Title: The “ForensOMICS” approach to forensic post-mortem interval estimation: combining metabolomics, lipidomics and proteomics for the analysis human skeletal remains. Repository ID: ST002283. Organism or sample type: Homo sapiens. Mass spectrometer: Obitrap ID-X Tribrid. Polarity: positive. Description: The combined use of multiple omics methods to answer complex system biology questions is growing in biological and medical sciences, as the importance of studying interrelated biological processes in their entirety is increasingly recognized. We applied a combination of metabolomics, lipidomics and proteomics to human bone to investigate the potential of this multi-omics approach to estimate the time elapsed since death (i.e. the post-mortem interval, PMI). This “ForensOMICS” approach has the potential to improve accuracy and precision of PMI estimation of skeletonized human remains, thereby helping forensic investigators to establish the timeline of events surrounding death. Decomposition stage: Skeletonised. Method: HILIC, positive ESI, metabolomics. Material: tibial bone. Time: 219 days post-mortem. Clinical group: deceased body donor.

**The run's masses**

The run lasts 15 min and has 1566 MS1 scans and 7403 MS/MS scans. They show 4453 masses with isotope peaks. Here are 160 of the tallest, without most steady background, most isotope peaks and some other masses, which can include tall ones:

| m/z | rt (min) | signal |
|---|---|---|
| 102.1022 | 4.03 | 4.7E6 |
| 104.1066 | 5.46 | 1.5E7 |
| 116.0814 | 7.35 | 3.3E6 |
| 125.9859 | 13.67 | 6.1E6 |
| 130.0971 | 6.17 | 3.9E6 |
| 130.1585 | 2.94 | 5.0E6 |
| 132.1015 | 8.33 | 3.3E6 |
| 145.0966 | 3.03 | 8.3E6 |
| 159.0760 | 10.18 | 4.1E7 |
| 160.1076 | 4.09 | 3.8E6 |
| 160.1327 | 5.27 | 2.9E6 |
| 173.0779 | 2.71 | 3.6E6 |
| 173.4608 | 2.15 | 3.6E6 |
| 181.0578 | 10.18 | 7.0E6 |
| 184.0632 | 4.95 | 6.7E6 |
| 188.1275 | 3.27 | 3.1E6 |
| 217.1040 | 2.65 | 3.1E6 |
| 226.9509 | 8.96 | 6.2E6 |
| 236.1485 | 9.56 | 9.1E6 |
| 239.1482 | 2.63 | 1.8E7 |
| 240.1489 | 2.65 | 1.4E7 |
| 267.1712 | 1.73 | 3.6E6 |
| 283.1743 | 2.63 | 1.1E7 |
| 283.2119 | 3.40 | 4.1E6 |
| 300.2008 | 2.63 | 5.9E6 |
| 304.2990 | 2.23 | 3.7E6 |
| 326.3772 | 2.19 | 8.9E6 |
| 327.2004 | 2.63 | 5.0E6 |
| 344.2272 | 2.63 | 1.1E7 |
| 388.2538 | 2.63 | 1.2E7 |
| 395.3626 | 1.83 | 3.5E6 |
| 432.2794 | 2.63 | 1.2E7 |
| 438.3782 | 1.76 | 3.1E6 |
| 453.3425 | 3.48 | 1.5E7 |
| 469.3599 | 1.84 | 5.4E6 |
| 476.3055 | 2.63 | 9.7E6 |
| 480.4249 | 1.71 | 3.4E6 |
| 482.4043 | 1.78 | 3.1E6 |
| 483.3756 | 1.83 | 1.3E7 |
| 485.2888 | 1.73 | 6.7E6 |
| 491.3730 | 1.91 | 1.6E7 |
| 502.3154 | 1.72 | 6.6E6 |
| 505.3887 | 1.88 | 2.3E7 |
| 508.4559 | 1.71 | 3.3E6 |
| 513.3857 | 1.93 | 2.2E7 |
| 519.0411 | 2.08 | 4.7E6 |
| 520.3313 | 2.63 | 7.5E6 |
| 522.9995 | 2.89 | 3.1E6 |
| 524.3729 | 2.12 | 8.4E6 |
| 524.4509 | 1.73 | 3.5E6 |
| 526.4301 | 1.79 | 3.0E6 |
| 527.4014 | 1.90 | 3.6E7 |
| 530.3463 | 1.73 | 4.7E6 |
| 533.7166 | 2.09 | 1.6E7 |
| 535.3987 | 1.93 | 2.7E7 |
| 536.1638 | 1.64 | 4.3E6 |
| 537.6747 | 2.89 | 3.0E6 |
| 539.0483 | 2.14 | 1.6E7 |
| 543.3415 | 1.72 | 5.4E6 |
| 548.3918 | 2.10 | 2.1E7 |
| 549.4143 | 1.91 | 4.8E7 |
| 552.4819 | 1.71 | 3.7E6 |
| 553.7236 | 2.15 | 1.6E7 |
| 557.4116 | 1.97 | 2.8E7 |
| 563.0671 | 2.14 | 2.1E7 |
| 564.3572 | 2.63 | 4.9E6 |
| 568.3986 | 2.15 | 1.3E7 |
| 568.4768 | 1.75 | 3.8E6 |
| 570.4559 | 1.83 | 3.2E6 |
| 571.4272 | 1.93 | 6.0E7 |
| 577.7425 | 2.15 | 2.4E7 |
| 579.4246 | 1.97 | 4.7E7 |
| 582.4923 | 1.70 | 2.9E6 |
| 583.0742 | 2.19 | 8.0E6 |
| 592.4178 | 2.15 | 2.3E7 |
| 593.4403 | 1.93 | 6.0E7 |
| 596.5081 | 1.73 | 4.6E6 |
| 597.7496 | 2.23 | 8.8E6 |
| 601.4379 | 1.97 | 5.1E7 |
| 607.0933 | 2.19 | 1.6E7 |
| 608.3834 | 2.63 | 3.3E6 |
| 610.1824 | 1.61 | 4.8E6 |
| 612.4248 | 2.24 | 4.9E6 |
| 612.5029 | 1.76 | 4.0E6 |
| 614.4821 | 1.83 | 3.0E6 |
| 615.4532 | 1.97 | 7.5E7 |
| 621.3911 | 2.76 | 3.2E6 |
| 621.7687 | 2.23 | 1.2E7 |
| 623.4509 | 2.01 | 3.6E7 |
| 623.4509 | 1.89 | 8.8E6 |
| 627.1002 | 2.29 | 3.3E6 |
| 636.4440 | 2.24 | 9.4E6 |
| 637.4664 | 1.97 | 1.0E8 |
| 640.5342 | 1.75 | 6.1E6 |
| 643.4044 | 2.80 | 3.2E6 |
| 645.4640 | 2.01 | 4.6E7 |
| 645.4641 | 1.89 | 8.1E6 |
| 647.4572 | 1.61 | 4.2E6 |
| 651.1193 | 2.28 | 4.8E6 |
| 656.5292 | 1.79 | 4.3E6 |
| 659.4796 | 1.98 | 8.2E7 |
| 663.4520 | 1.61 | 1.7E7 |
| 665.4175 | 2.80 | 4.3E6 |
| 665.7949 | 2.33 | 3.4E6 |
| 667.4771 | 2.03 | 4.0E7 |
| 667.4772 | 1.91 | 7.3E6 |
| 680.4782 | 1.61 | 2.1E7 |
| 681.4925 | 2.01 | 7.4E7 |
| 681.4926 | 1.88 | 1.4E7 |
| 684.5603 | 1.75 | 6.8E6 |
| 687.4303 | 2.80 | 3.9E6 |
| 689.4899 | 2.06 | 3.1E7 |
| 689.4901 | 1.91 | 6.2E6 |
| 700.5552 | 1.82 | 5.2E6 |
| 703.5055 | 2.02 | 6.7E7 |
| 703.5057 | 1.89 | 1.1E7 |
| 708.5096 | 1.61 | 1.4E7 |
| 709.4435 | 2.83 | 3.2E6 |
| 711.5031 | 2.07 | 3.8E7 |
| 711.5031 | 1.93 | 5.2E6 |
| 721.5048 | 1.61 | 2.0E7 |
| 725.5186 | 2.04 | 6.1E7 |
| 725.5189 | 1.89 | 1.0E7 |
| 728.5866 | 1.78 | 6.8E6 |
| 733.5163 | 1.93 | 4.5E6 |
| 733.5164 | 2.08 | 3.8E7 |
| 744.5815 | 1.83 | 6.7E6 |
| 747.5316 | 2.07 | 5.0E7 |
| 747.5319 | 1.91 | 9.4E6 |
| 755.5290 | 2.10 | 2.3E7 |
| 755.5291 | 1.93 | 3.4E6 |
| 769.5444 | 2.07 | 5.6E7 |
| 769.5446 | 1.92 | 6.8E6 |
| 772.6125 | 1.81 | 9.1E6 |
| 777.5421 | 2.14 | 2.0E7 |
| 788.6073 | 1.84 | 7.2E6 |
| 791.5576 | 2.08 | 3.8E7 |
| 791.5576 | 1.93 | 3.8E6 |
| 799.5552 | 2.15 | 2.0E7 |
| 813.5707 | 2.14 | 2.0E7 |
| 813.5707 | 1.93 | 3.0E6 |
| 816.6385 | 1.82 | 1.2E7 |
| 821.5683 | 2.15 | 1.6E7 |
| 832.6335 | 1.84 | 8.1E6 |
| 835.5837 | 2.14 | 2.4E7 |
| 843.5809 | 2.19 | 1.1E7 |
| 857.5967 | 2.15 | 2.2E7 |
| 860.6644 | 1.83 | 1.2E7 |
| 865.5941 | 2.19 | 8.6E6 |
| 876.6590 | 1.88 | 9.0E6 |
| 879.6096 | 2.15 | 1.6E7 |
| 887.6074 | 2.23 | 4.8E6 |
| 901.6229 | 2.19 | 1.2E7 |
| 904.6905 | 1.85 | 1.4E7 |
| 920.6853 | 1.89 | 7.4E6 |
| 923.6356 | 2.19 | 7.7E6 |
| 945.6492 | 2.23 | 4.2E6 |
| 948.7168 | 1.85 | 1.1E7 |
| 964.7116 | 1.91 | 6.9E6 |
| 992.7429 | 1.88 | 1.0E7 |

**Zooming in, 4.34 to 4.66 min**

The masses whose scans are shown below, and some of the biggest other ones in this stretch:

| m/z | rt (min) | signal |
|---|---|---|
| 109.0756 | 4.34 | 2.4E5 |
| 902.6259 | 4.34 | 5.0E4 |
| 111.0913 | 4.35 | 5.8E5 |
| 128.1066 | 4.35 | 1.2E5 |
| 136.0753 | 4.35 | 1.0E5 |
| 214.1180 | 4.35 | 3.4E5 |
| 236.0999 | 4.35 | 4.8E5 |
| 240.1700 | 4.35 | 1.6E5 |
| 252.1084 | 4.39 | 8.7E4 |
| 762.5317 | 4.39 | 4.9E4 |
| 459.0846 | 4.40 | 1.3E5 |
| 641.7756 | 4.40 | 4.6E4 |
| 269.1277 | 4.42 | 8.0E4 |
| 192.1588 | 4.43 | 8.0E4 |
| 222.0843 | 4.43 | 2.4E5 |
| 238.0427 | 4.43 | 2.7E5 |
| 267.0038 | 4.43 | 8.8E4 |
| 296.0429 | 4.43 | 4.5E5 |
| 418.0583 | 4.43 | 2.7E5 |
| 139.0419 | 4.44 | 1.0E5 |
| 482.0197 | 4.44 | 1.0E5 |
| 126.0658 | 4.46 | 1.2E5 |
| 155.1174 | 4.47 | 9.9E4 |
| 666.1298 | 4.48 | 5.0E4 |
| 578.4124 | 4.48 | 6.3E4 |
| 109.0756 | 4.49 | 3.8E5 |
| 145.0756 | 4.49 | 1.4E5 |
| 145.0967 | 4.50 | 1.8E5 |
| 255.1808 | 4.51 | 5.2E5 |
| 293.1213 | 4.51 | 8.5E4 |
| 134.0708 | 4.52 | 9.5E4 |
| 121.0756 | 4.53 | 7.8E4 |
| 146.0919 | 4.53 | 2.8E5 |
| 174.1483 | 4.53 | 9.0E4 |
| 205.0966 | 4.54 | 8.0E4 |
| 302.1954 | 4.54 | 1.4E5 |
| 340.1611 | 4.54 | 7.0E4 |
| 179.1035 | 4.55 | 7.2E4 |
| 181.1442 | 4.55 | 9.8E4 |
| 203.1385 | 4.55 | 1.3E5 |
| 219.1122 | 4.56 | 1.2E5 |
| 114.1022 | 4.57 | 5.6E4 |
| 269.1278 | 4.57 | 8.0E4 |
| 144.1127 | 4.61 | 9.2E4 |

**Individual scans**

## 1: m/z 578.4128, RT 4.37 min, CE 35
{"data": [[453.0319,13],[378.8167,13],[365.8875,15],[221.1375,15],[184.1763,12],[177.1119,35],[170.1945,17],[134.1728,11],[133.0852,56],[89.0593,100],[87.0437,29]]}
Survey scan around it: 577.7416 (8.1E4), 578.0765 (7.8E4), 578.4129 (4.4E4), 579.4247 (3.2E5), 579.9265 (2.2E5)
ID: Unassigned. The spectrum may be mixed.

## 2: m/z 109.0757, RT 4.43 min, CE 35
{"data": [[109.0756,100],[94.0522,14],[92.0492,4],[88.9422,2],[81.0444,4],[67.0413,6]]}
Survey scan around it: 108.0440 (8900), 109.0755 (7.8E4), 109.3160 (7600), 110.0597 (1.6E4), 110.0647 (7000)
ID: The ion is C6H9N2+. Estimated probability 1.00.
Peaks:
- 109.0756 C6H9N2+ precursor
- 94.0522 C5H6N2+•
- 92.0492 C6H6N+ (NH3 lost)
- 81.0444 C4H5N2+ (C2H4 lost)

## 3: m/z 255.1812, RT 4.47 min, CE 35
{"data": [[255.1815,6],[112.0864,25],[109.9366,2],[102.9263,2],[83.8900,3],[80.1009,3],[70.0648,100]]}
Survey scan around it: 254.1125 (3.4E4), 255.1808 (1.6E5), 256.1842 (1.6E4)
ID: The ion is C12H23N4O2+. A better scan would help confirm this. Estimated probability 0.94.
Peaks:
- 255.1815 C12H23N4O2+ precursor
- 112.0864 C5H10N3+
- 70.0648 C4H8N+

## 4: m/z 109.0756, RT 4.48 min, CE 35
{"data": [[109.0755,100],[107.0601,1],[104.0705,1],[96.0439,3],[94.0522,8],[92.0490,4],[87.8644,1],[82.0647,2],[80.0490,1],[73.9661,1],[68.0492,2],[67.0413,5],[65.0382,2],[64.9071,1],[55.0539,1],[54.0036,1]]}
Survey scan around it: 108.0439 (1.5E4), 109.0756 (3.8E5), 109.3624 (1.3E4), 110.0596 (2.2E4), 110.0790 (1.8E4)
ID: The ion is C6H9N2+. Estimated probability 1.00. Class: Pyridines and derivatives.
Peaks:
- 109.0755 C6H9N2+ precursor
- 94.0522 C5H6N2+•
- 92.0490 C6H6N+ (NH3 lost)
- 82.0647 C5H8N+ (HCN lost)
- 80.0490 C5H6N+ (CH3N lost)
- 68.0492 C4H6N+ (C2H3N lost)
- 65.0382 C5H5+ (CH4N2 lost)
- 55.0539 C4H7+ (C2H2N2 lost)

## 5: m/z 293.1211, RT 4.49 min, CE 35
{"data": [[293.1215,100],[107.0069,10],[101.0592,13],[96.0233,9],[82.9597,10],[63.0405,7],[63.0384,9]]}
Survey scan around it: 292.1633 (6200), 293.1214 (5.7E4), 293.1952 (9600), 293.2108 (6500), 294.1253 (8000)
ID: Tentative composition C11H18N4NaO4+. A better scan would help confirm this.

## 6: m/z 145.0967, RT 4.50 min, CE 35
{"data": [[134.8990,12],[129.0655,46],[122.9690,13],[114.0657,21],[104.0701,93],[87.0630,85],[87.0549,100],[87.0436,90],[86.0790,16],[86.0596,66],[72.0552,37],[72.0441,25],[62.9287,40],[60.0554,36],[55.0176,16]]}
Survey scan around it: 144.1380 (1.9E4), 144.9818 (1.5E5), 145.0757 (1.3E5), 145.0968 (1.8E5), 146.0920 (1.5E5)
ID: The ion is C6H13N2O2+. Estimated probability 0.99.
Peaks:
- 129.0655 C5H9N2O2+ (CH4 lost)
- 104.0701 C4H10NO2+ (C2H3N lost)
- 87.0549 C3H7N2O+ (C3H6O lost)
- 87.0436 C4H7O2+ (C2H6N2 lost)
- 86.0596 C4H8NO+ (C2H5NO lost)
- 72.0441 C3H6NO+ (C3H7NO lost)
- 55.0176 C3H3O+ (C3H10N2O lost)

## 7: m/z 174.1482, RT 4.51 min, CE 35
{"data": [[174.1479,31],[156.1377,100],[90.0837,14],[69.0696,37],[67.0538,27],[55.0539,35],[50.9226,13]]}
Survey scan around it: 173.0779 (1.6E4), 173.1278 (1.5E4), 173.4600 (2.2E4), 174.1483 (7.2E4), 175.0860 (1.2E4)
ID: The ion is C9H20NO2+. A better scan would help confirm this. Estimated probability 0.98.
Peaks:
- 174.1479 C9H20NO2+ precursor
- 156.1377 C9H18NO+ (H2O lost)
- 69.0696 C5H9+
- 67.0538 C5H7+
- 55.0539 C4H7+

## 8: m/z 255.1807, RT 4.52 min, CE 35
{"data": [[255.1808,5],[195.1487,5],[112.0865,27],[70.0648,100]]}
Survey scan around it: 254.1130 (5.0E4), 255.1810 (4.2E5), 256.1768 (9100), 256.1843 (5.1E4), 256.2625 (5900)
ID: The ion is C12H23N4O2+. Estimated probability 0.96.
Peaks:
- 255.1808 C12H23N4O2+ precursor
- 195.1487 C11H19N2O+ (CH4N2O lost)
- 112.0865 C5H10N3+
- 70.0648 C4H8N+

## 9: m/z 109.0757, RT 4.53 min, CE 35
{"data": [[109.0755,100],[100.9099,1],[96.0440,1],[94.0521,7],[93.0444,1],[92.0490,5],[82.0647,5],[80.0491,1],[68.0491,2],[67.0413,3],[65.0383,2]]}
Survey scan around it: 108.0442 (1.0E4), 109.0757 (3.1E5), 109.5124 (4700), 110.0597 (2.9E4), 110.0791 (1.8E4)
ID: The ion is C6H9N2+. Estimated probability 1.00.
Peaks:
- 109.0755 C6H9N2+ precursor
- 94.0521 C5H6N2+•
- 93.0444 C5H5N2+ (CH4 lost)
- 92.0490 C6H6N+ (NH3 lost)
- 82.0647 C5H8N+ (HCN lost)
- 80.0491 C5H6N+ (CH3N lost)
- 68.0491 C4H6N+ (C2H3N lost)
- 65.0383 C5H5+ (CH4N2 lost)

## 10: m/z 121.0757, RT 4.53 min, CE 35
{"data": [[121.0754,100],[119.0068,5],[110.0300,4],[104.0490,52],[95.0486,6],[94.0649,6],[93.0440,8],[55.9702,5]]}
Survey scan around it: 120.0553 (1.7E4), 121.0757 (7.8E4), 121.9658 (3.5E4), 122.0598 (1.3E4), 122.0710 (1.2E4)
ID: Likely formula C7H8N2 ([M+H]+, ion C7H9N2+). Estimated probability 0.99.
Peaks:
- 121.0754 C7H9N2+ precursor
- 104.0490 C7H6N+ (NH3 lost)
- 94.0649 C6H8N+ (HCN lost)
- 93.0440 C5H5N2+ (C2H4 lost)
Ranked candidates for C7H8N2 [M+H]+:
- benzamidine, N=C(N)c1ccccc1 (0.31)
- other (0.69)

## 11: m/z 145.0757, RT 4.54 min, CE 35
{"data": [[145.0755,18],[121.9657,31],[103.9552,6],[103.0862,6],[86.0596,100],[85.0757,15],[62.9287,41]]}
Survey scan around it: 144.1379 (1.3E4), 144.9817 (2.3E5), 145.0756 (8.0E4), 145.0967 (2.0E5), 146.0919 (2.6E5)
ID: Unknown. The spectrum may be mixed.

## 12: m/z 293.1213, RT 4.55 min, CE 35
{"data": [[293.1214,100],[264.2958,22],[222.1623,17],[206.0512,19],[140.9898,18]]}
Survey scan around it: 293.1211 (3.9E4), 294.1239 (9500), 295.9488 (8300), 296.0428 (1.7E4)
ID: Tentative composition C11H18N4NaO4+. A better scan would help confirm this.

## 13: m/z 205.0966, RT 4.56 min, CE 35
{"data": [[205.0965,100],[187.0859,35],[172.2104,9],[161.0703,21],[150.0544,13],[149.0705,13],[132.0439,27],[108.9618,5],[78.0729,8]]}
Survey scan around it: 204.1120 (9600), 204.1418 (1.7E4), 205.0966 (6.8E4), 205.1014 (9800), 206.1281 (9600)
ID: The ion is C11H13N2O2+. Estimated probability 1.00.
Peaks:
- 205.0965 C11H13N2O2+ precursor
- 187.0859 C11H11N2O+ (H2O lost)
- 161.0703 C9H9N2O+ (C2H4O lost)
- 150.0544 C8H8NO2+ (C3H5N lost)
- 149.0705 C8H9N2O+ (C3H4O lost)
- 132.0439 C8H6NO+ (C3H7NO lost)

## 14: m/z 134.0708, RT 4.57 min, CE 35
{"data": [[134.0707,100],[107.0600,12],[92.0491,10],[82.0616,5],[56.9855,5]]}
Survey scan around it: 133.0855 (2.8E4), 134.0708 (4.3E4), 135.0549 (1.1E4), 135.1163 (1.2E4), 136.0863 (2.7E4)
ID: Likely formula C7H7N3 ([M+H]+, ion C7H8N3+). Estimated probability 0.84.
Peaks:
- 134.0707 C7H8N3+ precursor
- 107.0600 C6H7N2+ (HCN lost)
- 92.0491 C6H6N+ (CH2N2 lost)

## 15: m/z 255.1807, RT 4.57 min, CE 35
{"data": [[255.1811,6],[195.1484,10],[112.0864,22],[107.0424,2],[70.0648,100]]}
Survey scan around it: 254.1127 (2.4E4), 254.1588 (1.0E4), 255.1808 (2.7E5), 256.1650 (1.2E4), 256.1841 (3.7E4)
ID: The ion is C12H23N4O2+. Estimated probability 0.96.
Peaks:
- 255.1811 C12H23N4O2+ precursor
- 195.1484 C11H19N2O+ (CH4N2O lost)
- 112.0864 C5H10N3+
- 70.0648 C4H8N+

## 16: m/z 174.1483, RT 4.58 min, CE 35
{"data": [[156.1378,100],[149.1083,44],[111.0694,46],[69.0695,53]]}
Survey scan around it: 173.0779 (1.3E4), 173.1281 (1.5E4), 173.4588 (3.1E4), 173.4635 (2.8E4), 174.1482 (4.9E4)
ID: Likely formula C9H19NO2 ([M+H]+, ion C9H20NO2+). Estimated probability 0.80.
Peaks:
- 156.1378 C9H18NO+ (H2O lost)
- 69.0695 C5H9+
Ranked candidates for C9H19NO2 [M+H]+:
- 9-aminononanoic acid, NCCCCCCCCC(=O)O (0.28)
- other (0.72)

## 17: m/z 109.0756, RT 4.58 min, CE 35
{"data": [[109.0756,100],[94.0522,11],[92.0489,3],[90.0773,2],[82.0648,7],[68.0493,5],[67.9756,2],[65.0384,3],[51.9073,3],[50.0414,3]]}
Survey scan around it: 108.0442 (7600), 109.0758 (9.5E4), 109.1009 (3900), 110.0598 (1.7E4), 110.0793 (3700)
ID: The ion is C6H9N2+. Estimated probability 1.00.
Peaks:
- 109.0756 C6H9N2+ precursor
- 94.0522 C5H6N2+•
- 92.0489 C6H6N+ (NH3 lost)
- 82.0648 C5H8N+ (HCN lost)
- 68.0493 C4H6N+ (C2H3N lost)
- 65.0384 C5H5+ (CH4N2 lost)

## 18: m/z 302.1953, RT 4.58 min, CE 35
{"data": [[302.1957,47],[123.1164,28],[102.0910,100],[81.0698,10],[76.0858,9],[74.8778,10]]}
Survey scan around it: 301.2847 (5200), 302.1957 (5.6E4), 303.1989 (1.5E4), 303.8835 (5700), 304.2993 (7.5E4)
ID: The ion is C15H28NO5+. Estimated probability 0.96.
Peaks:
- 302.1957 C15H28NO5+ precursor
- 123.1164 C9H15+
- 102.0910 C5H12NO+
- 81.0698 C6H9+

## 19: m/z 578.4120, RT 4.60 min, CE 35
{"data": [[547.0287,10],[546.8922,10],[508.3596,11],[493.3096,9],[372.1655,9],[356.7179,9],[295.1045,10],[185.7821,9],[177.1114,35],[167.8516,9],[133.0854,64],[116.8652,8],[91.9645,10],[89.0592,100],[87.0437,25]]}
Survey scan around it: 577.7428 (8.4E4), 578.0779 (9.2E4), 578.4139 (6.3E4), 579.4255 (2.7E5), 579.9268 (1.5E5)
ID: No confident match or formula. The spectrum may be mixed.

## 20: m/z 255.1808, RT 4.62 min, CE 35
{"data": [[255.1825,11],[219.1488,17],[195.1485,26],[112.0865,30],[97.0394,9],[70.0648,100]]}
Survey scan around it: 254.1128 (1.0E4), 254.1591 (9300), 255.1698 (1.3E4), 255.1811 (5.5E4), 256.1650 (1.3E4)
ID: The ion is C12H23N4O2+. Estimated probability 0.96.
Peaks:
- 255.1825 C12H23N4O2+ precursor
- 195.1485 C11H19N2O+ (CH4N2O lost)
- 112.0865 C5H10N3+
- 97.0394 C4H5N2O+
- 70.0648 C4H8N+

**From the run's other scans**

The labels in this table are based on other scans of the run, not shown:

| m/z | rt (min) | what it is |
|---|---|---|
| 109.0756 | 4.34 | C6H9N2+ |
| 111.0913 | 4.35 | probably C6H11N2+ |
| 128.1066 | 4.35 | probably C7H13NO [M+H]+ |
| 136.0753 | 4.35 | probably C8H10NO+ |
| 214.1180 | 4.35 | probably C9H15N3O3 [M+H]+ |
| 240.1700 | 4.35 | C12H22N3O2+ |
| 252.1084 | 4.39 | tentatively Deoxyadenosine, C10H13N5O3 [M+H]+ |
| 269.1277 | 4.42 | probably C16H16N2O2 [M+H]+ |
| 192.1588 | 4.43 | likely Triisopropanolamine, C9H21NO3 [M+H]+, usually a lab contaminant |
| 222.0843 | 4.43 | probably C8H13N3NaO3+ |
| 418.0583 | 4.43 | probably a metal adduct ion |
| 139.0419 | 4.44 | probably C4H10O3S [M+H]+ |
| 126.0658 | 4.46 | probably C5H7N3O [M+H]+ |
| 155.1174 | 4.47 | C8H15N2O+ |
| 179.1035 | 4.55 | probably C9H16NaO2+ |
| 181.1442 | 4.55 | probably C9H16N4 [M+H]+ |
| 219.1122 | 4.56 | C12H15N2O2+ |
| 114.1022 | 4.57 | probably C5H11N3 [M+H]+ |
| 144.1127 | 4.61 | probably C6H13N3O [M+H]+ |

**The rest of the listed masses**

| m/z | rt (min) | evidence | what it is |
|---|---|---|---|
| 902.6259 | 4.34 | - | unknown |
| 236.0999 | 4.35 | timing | probably [M+Na]+ of the molecule that gives 214.1180 (C9H15N3O3) |
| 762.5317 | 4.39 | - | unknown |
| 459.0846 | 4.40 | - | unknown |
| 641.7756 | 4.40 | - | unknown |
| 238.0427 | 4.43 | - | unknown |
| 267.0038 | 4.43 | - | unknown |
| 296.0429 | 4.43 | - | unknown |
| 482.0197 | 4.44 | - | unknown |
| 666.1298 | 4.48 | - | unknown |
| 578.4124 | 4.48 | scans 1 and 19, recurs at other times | unknown (perhaps background, or a peak's tail) |
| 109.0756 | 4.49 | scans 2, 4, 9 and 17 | C6H9N2+ |
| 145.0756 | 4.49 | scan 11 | unknown |
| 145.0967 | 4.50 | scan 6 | C6H13N2O2+ |
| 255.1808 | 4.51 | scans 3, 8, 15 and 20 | probably C12H23N4O2+ |
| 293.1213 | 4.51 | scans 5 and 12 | tentatively C11H18N4NaO4+ |
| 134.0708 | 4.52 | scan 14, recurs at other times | probably C7H7N3 [M+H]+ (perhaps background, or a peak's tail) |
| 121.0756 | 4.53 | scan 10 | probably C7H8N2 [M+H]+ |
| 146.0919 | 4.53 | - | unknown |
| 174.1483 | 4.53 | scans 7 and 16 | probably C9H19NO2 [M+H]+ |
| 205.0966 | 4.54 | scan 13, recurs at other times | C11H13N2O2+ (perhaps background, or a peak's tail) |
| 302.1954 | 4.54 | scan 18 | C15H28NO5+ |
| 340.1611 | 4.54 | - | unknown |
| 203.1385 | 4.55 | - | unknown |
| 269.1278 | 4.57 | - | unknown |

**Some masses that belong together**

- At 4.35 min, 2 masses probably come from one molecule, C9H15N3O3: 214.1180 [M+H]+ and 236.0999 [M+Na]+.